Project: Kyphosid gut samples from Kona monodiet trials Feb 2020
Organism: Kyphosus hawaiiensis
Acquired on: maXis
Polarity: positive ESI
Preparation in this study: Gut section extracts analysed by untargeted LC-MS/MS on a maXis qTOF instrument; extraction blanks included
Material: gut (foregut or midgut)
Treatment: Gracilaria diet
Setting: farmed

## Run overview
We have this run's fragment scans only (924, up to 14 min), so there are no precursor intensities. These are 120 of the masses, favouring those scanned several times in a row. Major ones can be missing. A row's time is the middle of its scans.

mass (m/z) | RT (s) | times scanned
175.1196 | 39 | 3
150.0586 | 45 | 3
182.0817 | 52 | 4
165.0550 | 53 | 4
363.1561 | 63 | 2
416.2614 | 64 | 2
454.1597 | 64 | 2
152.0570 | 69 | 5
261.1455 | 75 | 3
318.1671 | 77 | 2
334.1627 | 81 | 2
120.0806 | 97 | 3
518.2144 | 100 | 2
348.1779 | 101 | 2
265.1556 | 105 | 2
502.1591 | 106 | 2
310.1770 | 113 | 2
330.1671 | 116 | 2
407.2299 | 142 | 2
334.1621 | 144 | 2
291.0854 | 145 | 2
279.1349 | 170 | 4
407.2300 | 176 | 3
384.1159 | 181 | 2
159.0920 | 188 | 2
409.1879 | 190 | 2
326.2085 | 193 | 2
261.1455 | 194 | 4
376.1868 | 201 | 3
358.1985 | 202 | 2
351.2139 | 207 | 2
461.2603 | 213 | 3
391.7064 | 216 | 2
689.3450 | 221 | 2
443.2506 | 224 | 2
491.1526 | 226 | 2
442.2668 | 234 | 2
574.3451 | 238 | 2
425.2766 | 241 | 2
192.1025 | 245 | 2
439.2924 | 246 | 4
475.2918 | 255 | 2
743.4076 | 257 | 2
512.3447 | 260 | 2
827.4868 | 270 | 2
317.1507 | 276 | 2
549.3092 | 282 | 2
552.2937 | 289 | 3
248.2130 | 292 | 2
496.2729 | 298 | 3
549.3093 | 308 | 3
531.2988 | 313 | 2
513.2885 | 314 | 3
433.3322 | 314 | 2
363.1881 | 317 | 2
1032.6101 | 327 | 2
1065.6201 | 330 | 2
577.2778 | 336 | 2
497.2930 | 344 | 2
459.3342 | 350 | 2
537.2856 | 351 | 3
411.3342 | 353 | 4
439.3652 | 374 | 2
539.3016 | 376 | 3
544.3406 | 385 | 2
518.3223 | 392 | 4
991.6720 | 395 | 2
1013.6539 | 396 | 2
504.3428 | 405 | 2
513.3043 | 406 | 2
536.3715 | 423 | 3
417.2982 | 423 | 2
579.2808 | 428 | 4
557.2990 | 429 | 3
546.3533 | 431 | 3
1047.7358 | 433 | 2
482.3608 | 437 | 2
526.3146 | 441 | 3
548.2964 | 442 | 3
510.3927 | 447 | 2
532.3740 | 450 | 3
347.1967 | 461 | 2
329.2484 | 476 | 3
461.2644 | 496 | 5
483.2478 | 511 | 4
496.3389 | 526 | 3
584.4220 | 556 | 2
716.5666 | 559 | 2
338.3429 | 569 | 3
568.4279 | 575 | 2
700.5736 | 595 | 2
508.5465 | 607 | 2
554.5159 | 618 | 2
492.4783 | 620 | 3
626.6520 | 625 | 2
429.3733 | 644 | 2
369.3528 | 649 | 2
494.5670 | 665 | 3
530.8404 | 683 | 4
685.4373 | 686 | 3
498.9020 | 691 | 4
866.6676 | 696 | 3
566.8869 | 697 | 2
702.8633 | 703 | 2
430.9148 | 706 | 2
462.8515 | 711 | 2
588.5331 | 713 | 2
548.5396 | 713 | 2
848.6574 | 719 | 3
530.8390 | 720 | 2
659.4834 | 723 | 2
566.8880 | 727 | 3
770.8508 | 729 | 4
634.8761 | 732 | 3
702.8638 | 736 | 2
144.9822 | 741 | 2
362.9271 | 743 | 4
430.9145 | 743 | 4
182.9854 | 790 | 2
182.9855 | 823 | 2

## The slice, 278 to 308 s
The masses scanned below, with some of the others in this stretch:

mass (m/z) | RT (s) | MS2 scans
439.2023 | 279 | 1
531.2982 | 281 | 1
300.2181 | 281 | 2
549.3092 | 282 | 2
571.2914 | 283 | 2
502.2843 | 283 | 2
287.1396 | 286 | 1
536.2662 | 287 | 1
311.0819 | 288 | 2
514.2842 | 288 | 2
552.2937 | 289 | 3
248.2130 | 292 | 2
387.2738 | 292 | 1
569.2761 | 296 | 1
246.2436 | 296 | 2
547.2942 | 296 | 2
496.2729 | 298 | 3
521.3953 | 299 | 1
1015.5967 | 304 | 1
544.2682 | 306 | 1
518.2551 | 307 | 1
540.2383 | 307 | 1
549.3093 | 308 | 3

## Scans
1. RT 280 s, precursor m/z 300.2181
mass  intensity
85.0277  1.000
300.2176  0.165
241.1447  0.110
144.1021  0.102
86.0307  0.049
acylcarnitine; CAR 9:1; C16H29NO4; [M+H]+. The chain is known only by its carbons and double bonds.
Fragment ions: 300.2176 = C16H30NO4+ (precursor) | 144.1021 = C7H14NO2+ | 85.0277 = C4H5O2+

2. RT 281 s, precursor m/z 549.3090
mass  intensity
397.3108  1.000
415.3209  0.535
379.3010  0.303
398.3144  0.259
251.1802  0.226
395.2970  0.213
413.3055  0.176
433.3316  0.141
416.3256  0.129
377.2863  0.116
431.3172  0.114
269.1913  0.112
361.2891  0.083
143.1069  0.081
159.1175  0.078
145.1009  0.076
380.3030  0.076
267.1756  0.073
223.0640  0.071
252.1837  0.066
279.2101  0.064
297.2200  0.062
Likely formula C27H48O9S ([M+H]+, ion C27H49O9S+). (p = 0.93).
Fragment ions: 433.3316 = C24H49O4S+ | 431.3172 = C24H47O4S+ | 413.3055 = C24H45O3S+ | 397.3108 = C24H45O2S+ | 395.2970 = C24H43O2S+ | 379.3010 = C24H43OS+ | 377.2863 = C24H41OS+ | 297.2200 = C21H29O+ | 279.2101 = C21H27+ | 269.1913 = C19H25O+ | 267.1756 = C19H23O+ | 251.1802 = C19H23+ | 223.0640 = C8H15O5S+ | 159.1175 = C12H15+ | 145.1009 = C11H13+ | 143.1069 = C8H15O2+

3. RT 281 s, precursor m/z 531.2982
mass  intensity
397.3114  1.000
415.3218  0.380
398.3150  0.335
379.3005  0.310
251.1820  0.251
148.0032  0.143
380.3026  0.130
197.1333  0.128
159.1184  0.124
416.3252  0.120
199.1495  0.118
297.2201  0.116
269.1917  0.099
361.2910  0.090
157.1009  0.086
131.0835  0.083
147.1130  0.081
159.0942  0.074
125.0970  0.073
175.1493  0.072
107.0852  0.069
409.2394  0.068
Appears at about the same time as scan 2, and together they fit one molecule, C27H48O9S, as [M+H]+ there and [M+H-H2O]+ here. So this ion is probably C27H47O8S+.
Fragment ions: 415.3218 = C24H47O3S+ | 397.3114 = C24H45O2S+ | 379.3005 = C24H43OS+ | 361.2910 = C24H41S+ | 269.1917 = C16H29OS+ | 251.1820 = C16H27S+ | 197.1333 = C15H17+ | 157.1009 = C12H13+ | 107.0852 = C8H11+

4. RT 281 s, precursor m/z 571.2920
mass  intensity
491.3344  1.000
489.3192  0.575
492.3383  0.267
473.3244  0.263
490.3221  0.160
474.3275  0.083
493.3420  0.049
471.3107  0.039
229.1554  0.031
Elutes with scan 2, and the two masses fit one molecule, C27H48O9S, as [M+H]+ there and [M+Na]+ here. The ion is then C27H48NaO9S+.
Fragment ions: 491.3344 = C27H48NaO6+ (loss of SO3) | 489.3192 = C27H46NaO6+ (loss of H2O3S) | 473.3244 = C27H46NaO5+ (loss of H2O4S)

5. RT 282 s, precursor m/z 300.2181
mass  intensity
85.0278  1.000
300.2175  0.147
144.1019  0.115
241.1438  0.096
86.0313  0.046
Level 3: CAR 9:1 | C16H29NO4 | [M+H]+. The chain is known only by its carbons and double bonds.
Fragment ions: 300.2175 = C16H30NO4+ (precursor) | 241.1438 = C13H21O4+ (loss of C3H9N) | 144.1019 = C7H14NO2+ | 85.0278 = C4H5O2+

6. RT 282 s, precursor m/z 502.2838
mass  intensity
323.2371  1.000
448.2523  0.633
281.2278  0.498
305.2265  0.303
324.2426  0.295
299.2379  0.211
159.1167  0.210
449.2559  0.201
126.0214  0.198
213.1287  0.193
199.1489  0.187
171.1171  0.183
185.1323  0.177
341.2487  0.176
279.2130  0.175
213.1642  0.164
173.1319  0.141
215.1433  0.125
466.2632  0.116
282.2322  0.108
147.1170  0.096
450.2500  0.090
Likely formula C25H43NO7S ([M+H]+, ion C25H44NO7S+). (p = 0.97).
Fragment ions: 466.2632 = C25H40NO5S+ (loss of 2 H2O) | 450.2500 = C21H40NO7S+ (loss of C4H4) | 448.2523 = C25H38NO4S+ (loss of 3 H2O) | 323.2371 = C23H31O+ | 305.2265 = C23H29+ | 299.2379 = C21H31O+ | 281.2278 = C18H33S+ | 279.2130 = C18H31S+ | 215.1433 = C15H19O+ | 213.1642 = C16H21+ | 199.1489 = C15H19+ | 185.1323 = C14H17+ | 173.1319 = C13H17+ | 171.1171 = C13H15+ | 159.1167 = C12H15+ | 147.1170 = C11H15+ | 126.0214 = C2H8NO3S+
Chance of each structure for C25H43NO7S [M+H]+: 0.21 CC(CC(=O)NCCS(=O)(=O)O)C1CCC2C3C(O)C(O)C4CC(O)CCC4(C)C3CCC12C (in silico) | 0.05 CC12CCC(O)CC1CC(O)C1C2CC(O)C2(C)C(CCCC(=O)NCCS(=O)(=O)O)CCC12 | 0.03 CC(CC(=O)NCCS(=O)(=O)O)C1CCC2C3C(O)CC4CC(O)CCC4(C)C3CC(O)C12C | 0.71 other

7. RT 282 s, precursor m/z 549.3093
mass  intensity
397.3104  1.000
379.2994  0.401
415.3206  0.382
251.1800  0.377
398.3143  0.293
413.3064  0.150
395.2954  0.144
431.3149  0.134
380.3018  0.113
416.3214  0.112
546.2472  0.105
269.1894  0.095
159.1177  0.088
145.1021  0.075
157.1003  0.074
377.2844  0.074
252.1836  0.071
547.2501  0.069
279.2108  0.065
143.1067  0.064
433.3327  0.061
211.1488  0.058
Ion formula probably C27H49O9S+. This ion alone may not settle the call.

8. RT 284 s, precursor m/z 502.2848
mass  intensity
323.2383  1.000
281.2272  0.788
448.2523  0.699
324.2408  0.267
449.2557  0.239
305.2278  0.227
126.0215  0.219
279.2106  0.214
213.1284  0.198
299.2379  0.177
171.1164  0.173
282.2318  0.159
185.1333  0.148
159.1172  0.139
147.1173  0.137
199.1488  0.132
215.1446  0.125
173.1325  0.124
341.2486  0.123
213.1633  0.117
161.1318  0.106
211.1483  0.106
[M+H]+ of C25H43NO7S; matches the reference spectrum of CC(CC(=O)NCCS(=O)(=O)O)C1CCC2C3C(O)CC4CC(O)CCC4(C)C3CC(O)C12C.
Fragment ions: 448.2523 = C25H38NO4S+ (loss of 3 H2O) | 299.2379 = C21H31O+ | 213.1633 = C16H21+ | 213.1284 = C15H17O+ | 211.1483 = C16H19+ | 199.1488 = C15H19+ | 185.1333 = C14H17+ | 173.1325 = C13H17+ | 171.1164 = C13H15+ | 161.1318 = C12H17+ | 159.1172 = C12H15+ | 147.1173 = C11H15+ | 126.0215 = C2H8NO3S+

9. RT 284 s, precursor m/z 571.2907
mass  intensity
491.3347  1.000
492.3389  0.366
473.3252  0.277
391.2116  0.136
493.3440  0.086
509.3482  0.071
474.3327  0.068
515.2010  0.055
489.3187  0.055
Appears at about the same time as scan 2, and the two masses fit one molecule, C27H48O9S, as [M+H]+ there and [M+Na]+ here. So this ion is probably C27H48NaO9S+.
Fragment ions: 491.3347 = C27H48NaO6+ (loss of SO3) | 489.3187 = C27H46NaO6+ (loss of H2O3S) | 473.3252 = C27H46NaO5+ (loss of H2O4S) | 391.2116 = C17H36NaO6S+

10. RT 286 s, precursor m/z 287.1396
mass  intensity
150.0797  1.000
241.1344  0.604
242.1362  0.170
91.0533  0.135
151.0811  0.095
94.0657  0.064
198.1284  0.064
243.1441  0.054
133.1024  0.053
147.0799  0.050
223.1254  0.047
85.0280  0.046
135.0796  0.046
Ion formula probably C16H19N2O3+.

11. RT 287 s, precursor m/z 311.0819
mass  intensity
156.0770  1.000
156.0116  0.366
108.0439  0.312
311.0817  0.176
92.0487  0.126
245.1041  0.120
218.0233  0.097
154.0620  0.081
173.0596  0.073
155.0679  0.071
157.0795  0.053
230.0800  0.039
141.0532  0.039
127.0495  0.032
[M+H]+ of C12H14N4O4S, probably Sulfadimethoxine, COc1cc(NS(=O)(=O)c2ccc(N)cc2)nc(OC)n1. (p = 0.79).
Fragment ions: 311.0817 = C12H15N4O4S+ (precursor) | 245.1041 = C12H13N4O2+ (loss of H2O2S) | 218.0233 = C6H8N3O4S+ (loss of C6H7N) | 156.0770 = C6H10N3O2+ | 156.0116 = C6H6NO2S+ | 108.0439 = C6H6NO+ | 92.0487 = C6H6N+
Chance of each structure for C12H14N4O4S [M+H]+: 0.79 Sulfadimethoxine, COc1cc(NS(=O)(=O)c2ccc(N)cc2)nc(OC)n1 | 0.09 sulphamoprine, COc1cc(OC)nc(NS(=O)(=O)c2ccc(N)cc2)n1 | 0.05 Sulfadoxine, COc1ncnc(NS(=O)(=O)c2ccc(N)cc2)c1OC | 0.07 other

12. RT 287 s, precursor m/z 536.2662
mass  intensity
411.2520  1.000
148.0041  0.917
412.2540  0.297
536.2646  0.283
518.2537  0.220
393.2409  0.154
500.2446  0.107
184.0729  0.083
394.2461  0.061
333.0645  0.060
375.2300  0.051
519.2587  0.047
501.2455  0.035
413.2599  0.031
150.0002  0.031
[M+Na]+ of C26H43NO7S; a weak lead is CC(CCC(=O)NCCS(=O)(=O)O)C1CCC2C3C(O)CC4CC(O)CCC4(C)C3CC(=O)C12C or something close to it. (p = 0.62).
Fragment ions: 536.2646 = C26H43NNaO7S+ (precursor) | 518.2537 = C26H41NNaO6S+ (loss of H2O) | 148.0041 = C2H7NNaO3S+

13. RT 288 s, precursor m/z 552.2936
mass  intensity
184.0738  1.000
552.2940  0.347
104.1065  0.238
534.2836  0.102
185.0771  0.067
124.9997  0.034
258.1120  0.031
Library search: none. Formula candidates: C30H43NNaO7+ 0.81; C27H42N3O9+ 0.16. The first would be C30H43NO7 as [M+Na]+. Assuming C30H43NNaO7+: fragment formulas: 534.2836 C30H41NNaO6+, 104.1065 C5H14NO+. Losses from the precursor: H2O to 534.2836.

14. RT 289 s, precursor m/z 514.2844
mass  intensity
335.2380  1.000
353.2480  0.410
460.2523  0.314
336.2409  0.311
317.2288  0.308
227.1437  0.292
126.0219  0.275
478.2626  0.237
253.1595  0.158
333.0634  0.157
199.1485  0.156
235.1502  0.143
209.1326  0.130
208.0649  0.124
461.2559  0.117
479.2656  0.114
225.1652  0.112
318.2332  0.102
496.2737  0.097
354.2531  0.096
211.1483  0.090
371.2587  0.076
Elutes with scan 12, and together they fit one molecule, C26H43NO7S, as [M+Na]+ there and [M+H]+ here. Without that clue: [M+H]+ of C26H43NO7S; best candidate, uncertain: 7-oxo-taurodeoxycholate, CC(CCC(=O)NCCS(=O)(=O)O)C1CCC2C3C(=O)CC4CC(O)CCC4(C)C3CC(O)C12C. (p = 0.70). Likely class: Steroids and steroid derivatives.
Fragment ions: 496.2737 = C26H42NO6S+ (loss of H2O) | 478.2626 = C26H40NO5S+ (loss of 2 H2O) | 460.2523 = C26H38NO4S+ (loss of 3 H2O) | 371.2587 = C24H35O3+ | 353.2480 = C24H33O2+ | 317.2288 = C21H33S+ | 253.1595 = C18H21O+ | 235.1502 = C15H23S+ | 227.1437 = C16H19O+ | 211.1483 = C16H19+ | 209.1326 = C16H17+ | 199.1485 = C15H19+ | 126.0219 = C2H8NO3S+
Chance of each structure for C26H43NO7S [M+H]+: 0.70 7-oxo-taurodeoxycholate, CC(CCC(=O)NCCS(=O)(=O)O)C1CCC2C3C(=O)CC4CC(O)CCC4(C)C3CC(O)C12C | 0.30 other

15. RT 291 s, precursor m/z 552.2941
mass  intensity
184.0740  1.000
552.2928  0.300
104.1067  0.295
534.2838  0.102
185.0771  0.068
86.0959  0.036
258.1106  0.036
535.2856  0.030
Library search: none. No formula scored well. Losses from the precursor: H2O to 534.2838. Low-mass fragments fit 104.1067 C5H14NO+. Possible markers: 104.1067 (choline).

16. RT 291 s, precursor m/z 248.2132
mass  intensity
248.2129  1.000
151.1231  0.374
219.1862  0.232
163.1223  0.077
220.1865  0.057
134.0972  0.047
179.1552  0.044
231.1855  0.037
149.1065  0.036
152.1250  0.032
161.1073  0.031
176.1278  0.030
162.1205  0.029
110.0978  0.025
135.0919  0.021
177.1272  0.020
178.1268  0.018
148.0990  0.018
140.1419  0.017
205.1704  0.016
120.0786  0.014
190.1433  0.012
Ion formula probably C15H26N3+. (p = 0.67).
Fragment ions: 248.2129 = C15H26N3+ (precursor) | 231.1855 = C15H23N2+ (loss of NH3) | 219.1862 = C14H23N2+ (loss of CH3N) | 205.1704 = C13H21N2+ (loss of C2H5N) | 163.1223 = C10H15N2+ (loss of C5H11N) | 161.1073 = C10H13N2+ (loss of C5H13N) | 151.1231 = C9H15N2+ (loss of C6H11N) | 149.1065 = C9H13N2+ (loss of C6H13N) | 135.0919 = C8H11N2+ | 134.0972 = C9H12N+

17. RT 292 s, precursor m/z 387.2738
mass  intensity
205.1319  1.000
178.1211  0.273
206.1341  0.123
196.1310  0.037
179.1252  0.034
The ion is C20H36N4NaO2+. (p = 0.98).
Fragment ions: 205.1319 = C10H18N2NaO+ | 178.1211 = C9H14N4+•

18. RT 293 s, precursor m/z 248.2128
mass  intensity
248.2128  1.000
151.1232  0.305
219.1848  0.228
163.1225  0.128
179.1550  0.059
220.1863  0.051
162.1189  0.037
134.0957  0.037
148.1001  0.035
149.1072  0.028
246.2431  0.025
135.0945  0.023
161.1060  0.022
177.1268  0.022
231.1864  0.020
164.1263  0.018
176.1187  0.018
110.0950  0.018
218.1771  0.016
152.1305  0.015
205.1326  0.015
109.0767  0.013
Ion formula probably C15H26N3+. (p = 0.67).
Fragment ions: 248.2128 = C15H26N3+ (precursor) | 231.1864 = C15H23N2+ (loss of NH3) | 219.1848 = C14H23N2+ (loss of CH3N) | 179.1550 = C11H19N2+ (loss of C4H7N) | 176.1187 = C10H14N3+ (loss of C5H12) | 163.1225 = C10H15N2+ (loss of C5H11N) | 151.1232 = C9H15N2+ (loss of C6H11N) | 149.1072 = C9H13N2+ (loss of C6H13N) | 148.1001 = C9H12N2+• | 134.0957 = C9H12N+ | 109.0767 = C6H9N2+

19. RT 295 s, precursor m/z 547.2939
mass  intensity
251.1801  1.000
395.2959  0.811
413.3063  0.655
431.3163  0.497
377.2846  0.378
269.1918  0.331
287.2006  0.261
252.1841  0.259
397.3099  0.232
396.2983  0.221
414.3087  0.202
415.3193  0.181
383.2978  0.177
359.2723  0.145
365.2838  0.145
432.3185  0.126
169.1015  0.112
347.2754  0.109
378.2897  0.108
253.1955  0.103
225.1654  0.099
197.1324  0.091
The ion is C27H47O9S+. (p = 0.99).
Fragment ions: 431.3163 = C24H47O4S+ | 413.3063 = C24H45O3S+ | 395.2959 = C24H43O2S+ | 383.2978 = C23H43O2S+ | 377.2846 = C24H41OS+ | 365.2838 = C26H37O+ | 347.2754 = C23H39S+ | 287.2006 = C19H27O2+ | 269.1918 = C16H29OS+ | 253.1955 = C19H25+ | 251.1801 = C19H23+ | 197.1324 = C15H17+ | 169.1015 = C13H13+

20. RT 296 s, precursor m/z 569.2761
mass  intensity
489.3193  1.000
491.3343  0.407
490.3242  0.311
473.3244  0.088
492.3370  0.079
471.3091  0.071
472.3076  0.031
Likely formula C27H46O9S ([M+Na]+, ion C27H46NaO9S+). (p = 0.98).
Fragment ions: 489.3193 = C27H46NaO6+ (loss of SO3) | 473.3244 = C27H46NaO5+ (loss of O4S) | 471.3091 = C27H44NaO5+ (loss of H2O4S)

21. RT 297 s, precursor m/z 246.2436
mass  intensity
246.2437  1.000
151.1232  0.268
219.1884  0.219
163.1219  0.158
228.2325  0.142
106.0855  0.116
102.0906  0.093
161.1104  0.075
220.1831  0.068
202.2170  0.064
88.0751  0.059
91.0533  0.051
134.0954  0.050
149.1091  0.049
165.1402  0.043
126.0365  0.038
The ion is C14H32NO2+.

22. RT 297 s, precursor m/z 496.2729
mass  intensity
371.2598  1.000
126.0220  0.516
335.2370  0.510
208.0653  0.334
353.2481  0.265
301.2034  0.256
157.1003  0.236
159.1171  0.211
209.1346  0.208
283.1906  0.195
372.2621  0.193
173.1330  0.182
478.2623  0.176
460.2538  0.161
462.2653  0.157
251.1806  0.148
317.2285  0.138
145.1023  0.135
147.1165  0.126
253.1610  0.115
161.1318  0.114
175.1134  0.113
Ion formula probably C26H42NO6S+. (p = 0.90).
Fragment ions: 478.2623 = C26H40NO5S+ (loss of H2O) | 460.2538 = C26H38NO4S+ (loss of 2 H2O) | 353.2481 = C24H33O2+ | 335.2370 = C24H31O+ | 317.2285 = C21H33S+ | 301.2034 = C19H27NO2+• | 283.1906 = C16H27O4+ | 253.1610 = C15H25OS+ | 251.1806 = C19H23+ | 209.1346 = C13H21S+ | 173.1330 = C13H17+ | 161.1318 = C12H17+ | 159.1171 = C12H15+ | 157.1003 = C12H13+ | 147.1165 = C11H15+ | 126.0220 = C2H8NO3S+

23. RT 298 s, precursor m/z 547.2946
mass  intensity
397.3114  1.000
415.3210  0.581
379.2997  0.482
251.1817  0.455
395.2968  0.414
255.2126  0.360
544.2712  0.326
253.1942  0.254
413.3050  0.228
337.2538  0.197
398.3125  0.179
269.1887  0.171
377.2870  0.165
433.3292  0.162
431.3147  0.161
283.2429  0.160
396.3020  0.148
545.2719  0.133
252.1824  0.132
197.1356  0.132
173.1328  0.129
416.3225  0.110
Elutes with scan 20, and together they fit one molecule, C27H46O9S, as [M+Na]+ there and [M+H]+ here. The ion is then C27H47O9S+.
Fragment ions: 415.3210 = C24H47O3S+ | 397.3114 = C24H45O2S+ | 395.2968 = C24H43O2S+ | 283.2429 = C21H31+ | 269.1887 = C19H25O+ | 255.2126 = C16H31S+ | 253.1942 = C19H25+ | 251.1817 = C16H27S+ | 197.1356 = C12H21S+ | 173.1328 = C13H17+

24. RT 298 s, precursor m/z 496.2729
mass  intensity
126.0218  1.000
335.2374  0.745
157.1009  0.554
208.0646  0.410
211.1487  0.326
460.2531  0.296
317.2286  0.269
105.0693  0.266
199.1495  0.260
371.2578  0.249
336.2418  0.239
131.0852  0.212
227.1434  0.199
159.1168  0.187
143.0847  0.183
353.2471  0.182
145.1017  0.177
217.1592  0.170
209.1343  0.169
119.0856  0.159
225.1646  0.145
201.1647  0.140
Level 3: related to the [M+H-H2O]+ ion of taurohyocholic acid, CC(CCC(=O)NCCS(=O)(=O)O)C1CCC2C3C(O)C(O)C4CC(O)CCC4(C)C3CCC12C, with -H2 (-2.0157 Da). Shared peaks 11, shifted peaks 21. That gives C26H42NO6S+. The link is tentative.
Fragment ions: 460.2531 = C26H38NO4S+ (loss of 2 H2O) | 353.2471 = C24H33O2+ | 335.2374 = C24H31O+ | 317.2286 = C21H33S+ | 227.1434 = C16H19O+ | 225.1646 = C17H21+ | 211.1487 = C16H19+ | 209.1343 = C13H21S+ | 208.0646 = C7H14NO4S+ | 201.1647 = C15H21+ | 159.1168 = C12H15+ | 157.1009 = C12H13+ | 145.1017 = C11H13+ | 143.0847 = C11H11+ | 131.0852 = C10H11+ | 126.0218 = C2H8NO3S+ | 105.0693 = C8H9+

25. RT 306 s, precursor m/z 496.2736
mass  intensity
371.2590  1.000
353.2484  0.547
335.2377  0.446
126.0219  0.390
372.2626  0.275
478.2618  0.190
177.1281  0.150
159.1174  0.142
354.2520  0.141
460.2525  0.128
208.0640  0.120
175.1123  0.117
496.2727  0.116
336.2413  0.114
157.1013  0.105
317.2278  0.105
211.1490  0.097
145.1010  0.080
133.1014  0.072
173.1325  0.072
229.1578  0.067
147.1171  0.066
Ion formula probably C26H42NO6S+. (p = 0.90).
Fragment ions: 496.2727 = C26H42NO6S+ (precursor) | 478.2618 = C26H40NO5S+ (loss of H2O) | 460.2525 = C26H38NO4S+ (loss of 2 H2O) | 335.2377 = C24H31O+ | 229.1578 = C16H21O+ | 211.1490 = C16H19+ | 208.0640 = C7H14NO4S+ | 177.1281 = C12H17O+ | 175.1123 = C12H15O+ | 173.1325 = C13H17+ | 159.1174 = C12H15+ | 157.1013 = C12H13+ | 147.1171 = C11H15+ | 145.1010 = C11H13+ | 133.1014 = C10H13+ | 126.0219 = C2H8NO3S+

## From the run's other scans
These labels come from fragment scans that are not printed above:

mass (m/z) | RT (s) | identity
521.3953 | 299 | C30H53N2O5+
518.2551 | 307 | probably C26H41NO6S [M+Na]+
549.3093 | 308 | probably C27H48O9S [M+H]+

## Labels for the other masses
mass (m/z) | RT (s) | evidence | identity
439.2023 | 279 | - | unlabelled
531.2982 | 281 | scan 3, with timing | probably [M+H-H2O]+ of the molecule that gives 549.3092 (C27H48O9S)
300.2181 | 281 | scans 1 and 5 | CAR 9:1, C16H29NO4 [M+H]+
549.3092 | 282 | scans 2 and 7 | probably C27H48O9S [M+H]+
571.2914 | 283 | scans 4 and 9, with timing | probably [M+Na]+ of the molecule that gives 549.3092 (C27H48O9S)
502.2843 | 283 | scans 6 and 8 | putatively CC(CC(=O)NCCS(=O)(=O)O)C1CCC2C3C(O)CC4CC(O)CCC4(C)C3CC(O)C12C, C25H43NO7S [M+H]+
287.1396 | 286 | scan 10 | tentatively C16H19N2O3+
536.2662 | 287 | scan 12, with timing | tentatively CC(CCC(=O)NCCS(=O)(=O)O)C1CCC2C3C(O)CC4CC(O)CCC4(C)C3CC(=O)C12C or an isomer, C26H43NO7S [M+Na]+, though it may just be [M+Na]+ of the molecule that gives 514.2842 (tentatively 7-oxo-taurodeoxycholate)
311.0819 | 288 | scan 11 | likely Sulfadimethoxine, C12H14N4O4S [M+H]+, often an added standard
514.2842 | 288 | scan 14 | tentatively 7-oxo-taurodeoxycholate, C26H43NO7S [M+H]+
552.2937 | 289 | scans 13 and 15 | unlabelled
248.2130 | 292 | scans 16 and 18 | tentatively C15H26N3+
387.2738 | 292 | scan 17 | C20H36N4NaO2+
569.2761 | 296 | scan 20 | probably C27H46O9S [M+Na]+
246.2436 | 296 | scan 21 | probably C14H32NO2+
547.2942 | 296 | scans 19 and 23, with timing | probably [M+H]+ of the molecule that gives 569.2761 (C27H46O9S)
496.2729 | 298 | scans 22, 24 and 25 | tentatively C26H42NO6S+
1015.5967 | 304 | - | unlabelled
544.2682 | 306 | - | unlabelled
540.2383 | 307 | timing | probably [M+2Na-H]+ of the molecule that gives 518.2551 (C26H41NO6S)

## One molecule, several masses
- At 282 s, 3 masses probably come from one molecule, C27H48O9S: 549.3092 [M+H]+, 571.2914 [M+Na]+ and 531.2982 [M+H-H2O]+.
- At 296 s, 2 masses probably come from one molecule, C27H46O9S: 569.2761 [M+Na]+ and 547.2942 [M+H]+.
- At 307 s, 2 masses probably come from one molecule, C26H41NO6S: 518.2551 [M+Na]+ and 540.2383 [M+2Na-H]+.